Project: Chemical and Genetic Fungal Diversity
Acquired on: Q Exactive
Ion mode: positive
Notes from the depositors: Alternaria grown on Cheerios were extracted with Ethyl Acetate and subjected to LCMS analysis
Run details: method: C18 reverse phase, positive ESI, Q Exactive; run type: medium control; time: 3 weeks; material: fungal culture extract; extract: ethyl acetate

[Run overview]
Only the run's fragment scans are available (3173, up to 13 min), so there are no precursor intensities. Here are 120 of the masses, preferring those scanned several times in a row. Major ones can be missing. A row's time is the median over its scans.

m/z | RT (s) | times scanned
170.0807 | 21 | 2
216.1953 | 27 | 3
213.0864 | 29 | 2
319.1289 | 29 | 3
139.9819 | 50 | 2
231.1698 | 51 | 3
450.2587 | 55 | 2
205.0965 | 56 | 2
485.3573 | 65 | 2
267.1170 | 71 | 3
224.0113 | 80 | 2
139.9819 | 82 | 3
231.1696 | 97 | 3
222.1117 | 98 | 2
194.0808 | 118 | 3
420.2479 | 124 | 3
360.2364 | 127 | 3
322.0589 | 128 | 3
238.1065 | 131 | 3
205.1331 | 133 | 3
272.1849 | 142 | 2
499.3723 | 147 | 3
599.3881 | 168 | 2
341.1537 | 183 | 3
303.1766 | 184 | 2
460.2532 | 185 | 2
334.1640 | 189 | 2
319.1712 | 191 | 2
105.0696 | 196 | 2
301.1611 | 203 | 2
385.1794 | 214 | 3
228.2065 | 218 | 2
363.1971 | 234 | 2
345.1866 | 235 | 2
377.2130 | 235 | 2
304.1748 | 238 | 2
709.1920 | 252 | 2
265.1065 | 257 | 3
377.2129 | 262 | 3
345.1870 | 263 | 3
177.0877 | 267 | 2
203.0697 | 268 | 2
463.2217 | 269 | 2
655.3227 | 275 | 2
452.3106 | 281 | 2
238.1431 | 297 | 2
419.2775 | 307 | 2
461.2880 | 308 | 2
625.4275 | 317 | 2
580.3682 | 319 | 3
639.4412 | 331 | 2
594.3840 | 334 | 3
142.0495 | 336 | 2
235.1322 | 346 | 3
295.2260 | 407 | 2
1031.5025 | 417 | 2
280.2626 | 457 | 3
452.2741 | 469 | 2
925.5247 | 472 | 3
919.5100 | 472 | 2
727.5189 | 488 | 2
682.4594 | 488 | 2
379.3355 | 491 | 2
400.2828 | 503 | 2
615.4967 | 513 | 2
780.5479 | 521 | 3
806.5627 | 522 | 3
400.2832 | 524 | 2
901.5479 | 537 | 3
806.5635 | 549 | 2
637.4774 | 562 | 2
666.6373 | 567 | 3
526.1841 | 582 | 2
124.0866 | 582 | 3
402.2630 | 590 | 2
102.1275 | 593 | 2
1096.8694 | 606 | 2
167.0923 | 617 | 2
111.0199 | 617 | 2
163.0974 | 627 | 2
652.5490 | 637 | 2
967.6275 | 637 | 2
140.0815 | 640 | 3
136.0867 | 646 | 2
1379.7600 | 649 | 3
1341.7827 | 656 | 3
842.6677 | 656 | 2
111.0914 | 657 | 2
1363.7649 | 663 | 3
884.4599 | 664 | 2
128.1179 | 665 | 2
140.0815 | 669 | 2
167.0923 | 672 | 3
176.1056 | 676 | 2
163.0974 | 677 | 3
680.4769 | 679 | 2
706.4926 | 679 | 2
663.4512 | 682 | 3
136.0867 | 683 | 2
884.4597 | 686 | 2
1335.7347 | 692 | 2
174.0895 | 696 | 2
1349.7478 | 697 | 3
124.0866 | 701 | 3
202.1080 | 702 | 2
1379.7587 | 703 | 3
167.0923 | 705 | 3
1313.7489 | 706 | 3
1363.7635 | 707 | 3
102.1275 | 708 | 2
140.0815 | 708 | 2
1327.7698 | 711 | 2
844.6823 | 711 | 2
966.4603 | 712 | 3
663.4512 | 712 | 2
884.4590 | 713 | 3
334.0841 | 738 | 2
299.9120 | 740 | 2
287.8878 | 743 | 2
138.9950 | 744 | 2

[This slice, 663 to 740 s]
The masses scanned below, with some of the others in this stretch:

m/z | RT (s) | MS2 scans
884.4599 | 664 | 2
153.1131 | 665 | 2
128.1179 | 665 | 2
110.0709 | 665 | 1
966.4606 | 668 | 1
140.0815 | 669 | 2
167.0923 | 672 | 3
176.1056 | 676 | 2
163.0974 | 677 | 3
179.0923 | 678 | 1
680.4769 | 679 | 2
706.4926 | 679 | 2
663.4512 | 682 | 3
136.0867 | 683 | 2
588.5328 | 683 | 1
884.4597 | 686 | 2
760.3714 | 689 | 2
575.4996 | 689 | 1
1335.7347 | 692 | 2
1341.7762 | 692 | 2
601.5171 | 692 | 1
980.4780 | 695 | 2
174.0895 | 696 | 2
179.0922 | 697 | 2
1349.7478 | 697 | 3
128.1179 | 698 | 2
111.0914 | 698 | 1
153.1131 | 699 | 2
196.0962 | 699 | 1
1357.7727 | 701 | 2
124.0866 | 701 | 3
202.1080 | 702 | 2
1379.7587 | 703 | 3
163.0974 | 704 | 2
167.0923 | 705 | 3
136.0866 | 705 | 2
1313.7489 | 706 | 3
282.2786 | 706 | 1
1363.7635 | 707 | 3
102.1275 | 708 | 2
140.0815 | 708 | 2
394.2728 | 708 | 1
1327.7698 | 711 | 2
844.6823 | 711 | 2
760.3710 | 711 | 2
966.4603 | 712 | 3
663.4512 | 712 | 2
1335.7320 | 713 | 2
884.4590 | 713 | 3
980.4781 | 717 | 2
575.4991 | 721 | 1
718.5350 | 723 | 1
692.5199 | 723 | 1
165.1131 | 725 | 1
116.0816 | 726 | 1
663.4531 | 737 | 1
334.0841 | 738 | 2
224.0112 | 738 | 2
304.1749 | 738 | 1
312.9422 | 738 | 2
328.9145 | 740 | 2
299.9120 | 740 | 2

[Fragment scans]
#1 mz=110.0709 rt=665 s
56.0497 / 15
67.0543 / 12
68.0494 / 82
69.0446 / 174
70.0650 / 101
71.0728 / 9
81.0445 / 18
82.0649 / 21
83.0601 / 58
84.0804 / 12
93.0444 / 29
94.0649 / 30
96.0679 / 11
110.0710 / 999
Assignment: Composition C5H8N3+; not identified further.
Peak assignments: 110.0710 = C5H8N3+ precursor | 93.0444 = C5H5N2+ loss of NH3 | 83.0601 = C4H7N2+ loss of HCN | 81.0445 = C4H5N2+ loss of CH3N | 70.0650 = C4H8N+ loss of CN2 | 69.0446 = C3H5N2+ loss of C2H3N | 68.0494 = C4H6N+ loss of CH2N2 | 56.0497 = C3H6N+ loss of C2H2N2

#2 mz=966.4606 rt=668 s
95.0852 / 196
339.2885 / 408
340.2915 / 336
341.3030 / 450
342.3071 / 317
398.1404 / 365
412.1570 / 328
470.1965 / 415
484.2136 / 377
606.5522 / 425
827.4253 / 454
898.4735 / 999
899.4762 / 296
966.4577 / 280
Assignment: By mass alone: 95.0852 C7H11+.

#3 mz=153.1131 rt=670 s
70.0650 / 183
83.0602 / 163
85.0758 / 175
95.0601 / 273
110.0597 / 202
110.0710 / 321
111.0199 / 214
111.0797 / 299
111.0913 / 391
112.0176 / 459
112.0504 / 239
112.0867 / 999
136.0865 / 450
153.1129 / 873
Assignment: Composition C7H13N4+; not identified further.
Peak assignments: 153.1129 = C7H13N4+ precursor | 136.0865 = C7H10N3+ loss of NH3 | 112.0867 = C5H10N3+ loss of C2H3N | 111.0913 = C6H11N2+ loss of CH2N2 | 110.0710 = C5H8N3+ loss of C2H5N | 95.0601 = C5H7N2+ loss of C2H6N2 | 85.0758 = C4H9N2+ loss of C3H4N2 | 83.0602 = C4H7N2+ loss of C3H6N2 | 70.0650 = C4H8N+ loss of C3H5N3

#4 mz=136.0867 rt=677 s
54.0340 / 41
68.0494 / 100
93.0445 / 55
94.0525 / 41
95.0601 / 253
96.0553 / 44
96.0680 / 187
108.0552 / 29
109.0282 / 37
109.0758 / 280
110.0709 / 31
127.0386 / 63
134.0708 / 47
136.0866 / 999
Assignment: Composition C7H10N3+; not identified further.
Peak assignments: 136.0866 = C7H10N3+ precursor | 110.0709 = C5H8N3+ loss of C2H2 | 109.0758 = C6H9N2+ loss of HCN | 108.0552 = C5H6N3+ loss of C2H4 | 96.0553 = C4H6N3+ loss of C3H4 | 95.0601 = C5H7N2+ loss of C2H3N | 94.0525 = C5H6N2+• | 93.0445 = C5H5N2+ loss of C2H5N | 68.0494 = C4H6N+ loss of C3H4N2 | 54.0340 = C3H4N+ loss of C4H6N2

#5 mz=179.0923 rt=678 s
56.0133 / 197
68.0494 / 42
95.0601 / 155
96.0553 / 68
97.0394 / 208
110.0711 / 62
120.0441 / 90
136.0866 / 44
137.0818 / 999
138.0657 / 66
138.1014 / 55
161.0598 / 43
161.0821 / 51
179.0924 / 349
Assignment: Composition C8H11N4O+; not identified further.
Peak assignments: 179.0924 = C8H11N4O+ precursor | 161.0821 = C8H9N4+ loss of H2O | 138.0657 = C6H8N3O+ loss of C2H3N | 137.0818 = C6H9N4+ loss of C2H2O | 136.0866 = C7H10N3+ loss of HNCO | 120.0441 = C7H6NO+ loss of CH5N3 | 110.0711 = C5H8N3+ loss of C3H3NO | 97.0394 = C4H5N2O+ loss of C4H6N2 | 96.0553 = C4H6N3+ loss of C4H5NO | 95.0601 = C5H7N2+ loss of C3H4N2O | 68.0494 = C4H6N+ | 56.0133 = C2H2NO+

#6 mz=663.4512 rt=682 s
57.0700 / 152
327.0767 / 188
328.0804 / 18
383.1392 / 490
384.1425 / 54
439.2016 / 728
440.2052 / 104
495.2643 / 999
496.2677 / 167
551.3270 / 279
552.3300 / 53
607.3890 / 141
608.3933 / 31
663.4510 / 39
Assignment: Composition C42H64O4P+; not identified further. Likely class: Organic phosphoric acids and derivatives.
Peak assignments: 663.4510 = C42H64O4P+ precursor | 607.3890 = C38H56O4P+ loss of C4H8 | 551.3270 = C34H48O4P+ | 495.2643 = C30H40O4P+ | 439.2016 = C26H32O4P+ | 383.1392 = C22H24O4P+ | 327.0767 = C18H16O4P+ | 57.0700 = C4H9+

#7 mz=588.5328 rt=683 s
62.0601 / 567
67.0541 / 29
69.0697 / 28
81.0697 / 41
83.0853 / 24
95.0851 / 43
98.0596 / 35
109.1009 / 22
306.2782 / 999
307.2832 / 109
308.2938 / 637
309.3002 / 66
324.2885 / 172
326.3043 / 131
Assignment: Likely formula C38H69NO3 ([M+H]+, ion C38H70NO3+). Likely class: Fatty Acyls.
Ranked candidates for C38H69NO3 [M+H]+: CCCCCC=CCC=CCCCCCCCC(=O)NCCOC(=O)CCCCCCCC=CCCCCCCCC (in silico) 19% | other 81%
Peak assignments: 326.3043 = C20H40NO2+ | 324.2885 = C20H38NO2+ | 308.2938 = C20H38NO+ | 306.2782 = C20H36NO+ | 95.0851 = C7H11+ | 81.0697 = C6H9+ | 62.0601 = C2H8NO+

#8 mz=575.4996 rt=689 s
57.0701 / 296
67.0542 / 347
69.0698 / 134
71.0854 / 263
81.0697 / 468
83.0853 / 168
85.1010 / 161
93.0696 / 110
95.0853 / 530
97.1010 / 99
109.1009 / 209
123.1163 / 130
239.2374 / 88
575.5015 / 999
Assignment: Likely formula C37H68O5 ([M+H-H2O]+, ion C37H67O4+).
Peak assignments: 575.5015 = C37H67O4+ precursor | 123.1163 = C9H15+ | 109.1009 = C8H13+ | 97.1010 = C7H13+ | 95.0853 = C7H11+ | 93.0696 = C7H9+ | 85.1010 = C6H13+ | 83.0853 = C6H11+ | 81.0697 = C6H9+ | 71.0854 = C5H11+ | 69.0698 = C5H9+ | 67.0542 = C5H7+ | 57.0701 = C4H9+

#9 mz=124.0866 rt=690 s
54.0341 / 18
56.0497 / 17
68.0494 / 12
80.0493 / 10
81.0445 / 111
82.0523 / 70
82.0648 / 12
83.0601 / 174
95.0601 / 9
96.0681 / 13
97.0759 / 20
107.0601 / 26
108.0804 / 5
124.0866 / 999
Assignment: Composition C6H10N3+; not identified further.
Peak assignments: 124.0866 = C6H10N3+ precursor | 107.0601 = C6H7N2+ loss of NH3 | 97.0759 = C5H9N2+ loss of HCN | 95.0601 = C5H7N2+ loss of CH3N | 83.0601 = C4H7N2+ loss of C2H3N | 82.0648 = C5H8N+ loss of CH2N2 | 81.0445 = C4H5N2+ loss of C2H5N | 80.0493 = C5H6N+ loss of CH4N2 | 68.0494 = C4H6N+ loss of C2H4N2 | 56.0497 = C3H6N+ loss of C3H4N2 | 54.0341 = C3H4N+ loss of C3H6N2

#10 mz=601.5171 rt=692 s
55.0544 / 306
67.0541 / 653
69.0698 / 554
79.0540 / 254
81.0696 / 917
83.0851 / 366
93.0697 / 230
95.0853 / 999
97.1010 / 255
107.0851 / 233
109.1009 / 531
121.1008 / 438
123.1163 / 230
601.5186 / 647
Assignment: Likely formula C39H70O5 ([M+H-H2O]+, ion C39H69O4+).
Peak assignments: 601.5186 = C39H69O4+ precursor | 123.1163 = C9H15+ | 121.1008 = C9H13+ | 109.1009 = C8H13+ | 107.0851 = C8H11+ | 97.1010 = C7H13+ | 95.0853 = C7H11+ | 93.0697 = C7H9+ | 83.0851 = C6H11+ | 81.0696 = C6H9+ | 79.0540 = C6H7+ | 69.0698 = C5H9+ | 67.0541 = C5H7+ | 55.0544 = C4H7+

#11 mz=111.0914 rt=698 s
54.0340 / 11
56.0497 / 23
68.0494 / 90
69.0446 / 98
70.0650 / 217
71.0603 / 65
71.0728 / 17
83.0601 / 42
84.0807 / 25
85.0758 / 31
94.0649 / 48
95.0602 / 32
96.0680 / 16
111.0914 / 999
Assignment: Composition C6H11N2+; not identified further.
Peak assignments: 111.0914 = C6H11N2+ precursor | 95.0602 = C5H7N2+ loss of CH4 | 94.0649 = C6H8N+ loss of NH3 | 85.0758 = C4H9N2+ loss of C2H2 | 84.0807 = C5H10N+ loss of HCN | 83.0601 = C4H7N2+ loss of C2H4 | 71.0603 = C3H7N2+ loss of C3H4 | 70.0650 = C4H8N+ loss of C2H3N | 69.0446 = C3H5N2+ loss of C3H6 | 68.0494 = C4H6N+ loss of C2H5N | 56.0497 = C3H6N+ loss of C3H5N | 54.0340 = C3H4N+ loss of C3H7N

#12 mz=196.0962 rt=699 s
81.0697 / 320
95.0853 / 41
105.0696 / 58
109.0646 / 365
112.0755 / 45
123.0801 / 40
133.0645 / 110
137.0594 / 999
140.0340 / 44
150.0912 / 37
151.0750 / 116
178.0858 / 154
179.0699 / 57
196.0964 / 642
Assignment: Composition C10H14NO3+; not identified further.
Peak assignments: 196.0964 = C10H14NO3+ precursor | 179.0699 = C10H11O3+ loss of NH3 | 178.0858 = C10H12NO2+ loss of H2O | 151.0750 = C9H11O2+ loss of CH3NO | 140.0340 = C6H6NO3+ loss of C4H8 | 137.0594 = C8H9O2+ loss of C2H5NO | 133.0645 = C9H9O+ loss of CH5NO2 | 123.0801 = C8H11O+ loss of C2H3NO2 | 112.0755 = C6H10NO+ loss of C4H4O2 | 109.0646 = C7H9O+ loss of C3H5NO2 | 105.0696 = C8H9+ loss of C2H5NO3 | 95.0853 = C7H11+ | 81.0697 = C6H9+

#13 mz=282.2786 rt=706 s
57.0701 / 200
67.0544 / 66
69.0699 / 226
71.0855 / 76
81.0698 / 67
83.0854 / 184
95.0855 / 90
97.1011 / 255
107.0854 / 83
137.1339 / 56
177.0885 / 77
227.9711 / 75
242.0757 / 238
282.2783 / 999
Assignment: Composition C18H36NO+; not identified further.
Peak assignments: 282.2783 = C18H36NO+ precursor | 107.0854 = C8H11+ | 97.1011 = C7H13+ | 95.0855 = C7H11+ | 83.0854 = C6H11+ | 81.0698 = C6H9+ | 71.0855 = C5H11+ | 69.0699 = C5H9+ | 67.0544 = C5H7+ | 57.0701 = C4H9+

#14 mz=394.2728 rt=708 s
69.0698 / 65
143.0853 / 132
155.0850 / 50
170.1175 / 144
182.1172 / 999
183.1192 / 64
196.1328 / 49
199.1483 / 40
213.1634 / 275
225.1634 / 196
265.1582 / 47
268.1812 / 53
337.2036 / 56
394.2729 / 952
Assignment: Best ion formula, uncertain: C26H36NO2+.
Peak assignments: 394.2729 = C26H36NO2+ precursor | 265.1582 = C19H21O+ | 225.1634 = C17H21+ | 213.1634 = C16H21+ | 199.1483 = C15H19+ | 196.1328 = C11H18NO2+ | 182.1172 = C10H16NO2+ | 170.1175 = C9H16NO2+ | 155.0850 = C12H11+ | 143.0853 = C11H11+ | 69.0698 = C5H9+

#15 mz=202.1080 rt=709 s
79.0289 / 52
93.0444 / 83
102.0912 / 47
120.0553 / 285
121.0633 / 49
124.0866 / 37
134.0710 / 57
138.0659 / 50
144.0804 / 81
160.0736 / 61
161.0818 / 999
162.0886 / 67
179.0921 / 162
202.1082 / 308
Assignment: Composition C10H12N5+; not identified further.
Peak assignments: 202.1082 = C10H12N5+ precursor | 161.0818 = C8H9N4+ loss of C2H3N | 134.0710 = C7H8N3+ loss of C3H4N2 | 120.0553 = C6H6N3+ loss of C4H6N2 | 93.0444 = C5H5N2+ | 79.0289 = C4H3N2+

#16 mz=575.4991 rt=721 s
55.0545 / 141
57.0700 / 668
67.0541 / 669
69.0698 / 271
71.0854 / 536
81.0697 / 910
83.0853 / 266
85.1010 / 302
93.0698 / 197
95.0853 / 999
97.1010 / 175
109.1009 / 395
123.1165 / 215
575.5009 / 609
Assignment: Composition C37H67O4+; not identified further.
Peak assignments: 575.5009 = C37H67O4+ precursor | 123.1165 = C9H15+ | 109.1009 = C8H13+ | 97.1010 = C7H13+ | 95.0853 = C7H11+ | 93.0698 = C7H9+ | 85.1010 = C6H13+ | 83.0853 = C6H11+ | 81.0697 = C6H9+ | 71.0854 = C5H11+ | 69.0698 = C5H9+ | 67.0541 = C5H7+ | 57.0700 = C4H9+ | 55.0545 = C4H7+

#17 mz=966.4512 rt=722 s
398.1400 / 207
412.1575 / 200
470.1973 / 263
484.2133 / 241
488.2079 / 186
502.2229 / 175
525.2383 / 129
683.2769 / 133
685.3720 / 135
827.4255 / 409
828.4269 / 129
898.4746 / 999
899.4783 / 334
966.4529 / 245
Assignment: Unknown.

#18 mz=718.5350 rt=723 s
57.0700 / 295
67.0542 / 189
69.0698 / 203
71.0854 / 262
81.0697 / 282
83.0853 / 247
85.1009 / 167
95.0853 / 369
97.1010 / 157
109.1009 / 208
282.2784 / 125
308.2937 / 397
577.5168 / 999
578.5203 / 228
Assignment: Lipid: PE 34:1 (C39H76NO8P, [M+H]+).
Peak assignments: 577.5168 = C37H69O4+ | 308.2937 = C20H38NO+ | 282.2784 = C18H36NO+ | 109.1009 = C8H13+ | 97.1010 = C7H13+ | 95.0853 = C7H11+ | 85.1009 = C6H13+ | 83.0853 = C6H11+ | 81.0697 = C6H9+ | 71.0854 = C5H11+ | 69.0698 = C5H9+ | 67.0542 = C5H7+ | 57.0700 = C4H9+

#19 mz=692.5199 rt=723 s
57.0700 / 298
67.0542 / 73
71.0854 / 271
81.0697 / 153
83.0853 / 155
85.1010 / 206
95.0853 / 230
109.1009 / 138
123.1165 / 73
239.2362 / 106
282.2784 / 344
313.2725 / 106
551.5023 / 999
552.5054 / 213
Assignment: PE 32:0, C37H74NO8P, [M+H]+; phosphatidylethanolamine by its class-specific fragments.
Peak assignments: 551.5023 = C35H67O4+ | 313.2725 = C19H37O3+ | 282.2784 = C18H36NO+ | 239.2362 = C16H31O+ | 123.1165 = C9H15+ | 109.1009 = C8H13+ | 95.0853 = C7H11+ | 85.1010 = C6H13+ | 83.0853 = C6H11+ | 81.0697 = C6H9+ | 71.0854 = C5H11+ | 67.0542 = C5H7+ | 57.0700 = C4H9+

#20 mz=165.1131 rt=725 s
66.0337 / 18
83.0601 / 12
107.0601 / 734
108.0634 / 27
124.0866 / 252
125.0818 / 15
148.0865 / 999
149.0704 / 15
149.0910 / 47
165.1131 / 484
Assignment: Composition C8H13N4+; not identified further.
Peak assignments: 165.1131 = C8H13N4+ precursor | 148.0865 = C8H10N3+ loss of NH3 | 124.0866 = C6H10N3+ loss of C2H3N | 107.0601 = C6H7N2+ loss of C2H6N2

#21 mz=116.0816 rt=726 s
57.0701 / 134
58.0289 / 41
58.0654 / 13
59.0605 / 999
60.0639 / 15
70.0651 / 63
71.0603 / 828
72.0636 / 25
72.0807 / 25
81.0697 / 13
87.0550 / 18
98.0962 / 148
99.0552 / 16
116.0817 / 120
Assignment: Likely formula C4H9N3O ([M+H]+, ion C4H10N3O+).
Ranked candidates for C4H9N3O [M+H]+: 5-amino-1,3-diazinan-4-one, NC1CNCNC1=O 13% | other 87%
Peak assignments: 116.0817 = C4H10N3O+ precursor | 71.0603 = C3H7N2+ loss of CH3NO | 59.0605 = C2H7N2+ loss of C2H3NO | 58.0289 = C2H4NO+ loss of C2H6N2

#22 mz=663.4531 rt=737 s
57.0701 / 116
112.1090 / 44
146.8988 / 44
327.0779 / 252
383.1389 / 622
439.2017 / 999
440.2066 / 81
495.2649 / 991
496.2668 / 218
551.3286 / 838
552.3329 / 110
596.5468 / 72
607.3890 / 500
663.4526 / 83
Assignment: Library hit: Tris(2,4-di-tert-butylphenyl)phosphate; C42H63O4P; [M+H]+; CC(C)(C)c1ccc(OP(=O)(Oc2ccc(C(C)(C)C)cc2C(C)(C)C)Oc2ccc(C(C)(C)C)cc2C(C)(C)C)c(C(C)(C)C)c1.
Peak assignments: 663.4526 = C42H64O4P+ precursor | 607.3890 = C38H56O4P+ loss of C4H8 | 551.3286 = C34H48O4P+ | 495.2649 = C30H40O4P+ | 439.2017 = C26H32O4P+ | 383.1389 = C22H24O4P+ | 327.0779 = C18H16O4P+

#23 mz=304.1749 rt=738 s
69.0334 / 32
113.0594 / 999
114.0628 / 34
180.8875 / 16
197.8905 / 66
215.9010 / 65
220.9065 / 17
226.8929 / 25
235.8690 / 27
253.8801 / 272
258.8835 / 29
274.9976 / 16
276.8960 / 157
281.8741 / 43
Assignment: Likely formula C14H22O6 ([M+NH4]+, ion C14H26NO6+). Likely class: Carboxylic acids and derivatives.
Ranked candidates for C14H22O6 [M+NH4]+: C=C(C)C(=O)OCCOCCOCCOC(=O)C(=C)C 57% | other 43%
Peak assignments: 113.0594 = C6H9O2+

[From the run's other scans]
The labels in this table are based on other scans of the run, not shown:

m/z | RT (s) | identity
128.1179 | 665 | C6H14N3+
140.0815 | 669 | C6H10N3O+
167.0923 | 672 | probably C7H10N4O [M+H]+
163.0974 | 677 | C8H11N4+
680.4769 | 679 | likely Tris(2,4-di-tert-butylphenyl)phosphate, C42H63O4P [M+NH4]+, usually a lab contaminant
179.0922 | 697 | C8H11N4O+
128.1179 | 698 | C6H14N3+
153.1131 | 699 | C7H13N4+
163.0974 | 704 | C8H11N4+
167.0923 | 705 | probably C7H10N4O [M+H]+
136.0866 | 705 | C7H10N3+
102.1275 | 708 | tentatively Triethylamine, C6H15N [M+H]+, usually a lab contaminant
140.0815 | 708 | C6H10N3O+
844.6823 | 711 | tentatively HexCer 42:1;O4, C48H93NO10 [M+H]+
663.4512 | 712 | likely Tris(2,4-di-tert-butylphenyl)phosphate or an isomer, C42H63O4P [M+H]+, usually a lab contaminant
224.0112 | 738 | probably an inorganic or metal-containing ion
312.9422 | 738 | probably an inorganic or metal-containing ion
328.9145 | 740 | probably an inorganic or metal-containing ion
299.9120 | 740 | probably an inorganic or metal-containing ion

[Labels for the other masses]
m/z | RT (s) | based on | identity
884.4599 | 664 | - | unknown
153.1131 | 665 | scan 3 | C7H13N4+
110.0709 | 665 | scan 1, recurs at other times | C5H8N3+ (perhaps background, or a peak's tail)
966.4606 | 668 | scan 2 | unknown
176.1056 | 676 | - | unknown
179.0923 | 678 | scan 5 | C8H11N4O+
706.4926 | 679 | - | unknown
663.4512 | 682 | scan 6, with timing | probably [M+H]+ of the molecule that gives 680.4769 (likely Tris(2,4-di-tert-butylphenyl)phosphate), usually a lab contaminant
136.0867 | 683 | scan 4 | C7H10N3+
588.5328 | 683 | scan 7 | probably C38H69NO3 [M+H]+
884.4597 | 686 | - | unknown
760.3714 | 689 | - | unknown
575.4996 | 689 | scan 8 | probably C37H68O5 [M+H-H2O]+
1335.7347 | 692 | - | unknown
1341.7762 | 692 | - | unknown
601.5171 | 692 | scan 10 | probably C39H70O5 [M+H-H2O]+
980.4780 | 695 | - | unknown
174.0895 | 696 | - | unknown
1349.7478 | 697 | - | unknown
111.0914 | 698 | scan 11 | C6H11N2+
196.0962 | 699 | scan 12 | C10H14NO3+
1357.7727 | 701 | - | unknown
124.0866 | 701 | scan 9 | C6H10N3+
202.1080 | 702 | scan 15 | C10H12N5+
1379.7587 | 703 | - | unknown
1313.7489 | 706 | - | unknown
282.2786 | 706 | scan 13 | C18H36NO+
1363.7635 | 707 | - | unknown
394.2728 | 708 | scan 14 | tentatively C26H36NO2+
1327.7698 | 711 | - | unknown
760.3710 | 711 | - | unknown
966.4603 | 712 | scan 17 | unknown
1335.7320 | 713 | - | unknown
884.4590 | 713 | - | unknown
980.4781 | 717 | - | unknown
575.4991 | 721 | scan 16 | C37H67O4+
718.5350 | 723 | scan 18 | PE 34:1, C39H76NO8P [M+H]+
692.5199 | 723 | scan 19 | PE 32:0, C37H74NO8P [M+H]+
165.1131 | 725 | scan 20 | C8H13N4+
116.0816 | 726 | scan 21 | probably C4H9N3O [M+H]+
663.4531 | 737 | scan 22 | putatively Tris(2,4-di-tert-butylphenyl)phosphate, C42H63O4P [M+H]+, usually a lab contaminant
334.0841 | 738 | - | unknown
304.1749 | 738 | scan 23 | probably C14H22O6 [M+NH4]+

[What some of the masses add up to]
- At 679 s, 2 masses probably come from one molecule, likely Tris(2,4-di-tert-butylphenyl)phosphate (C42H63O4P), usually a lab contaminant: 680.4769 [M+NH4]+ and 663.4512 [M+H]+.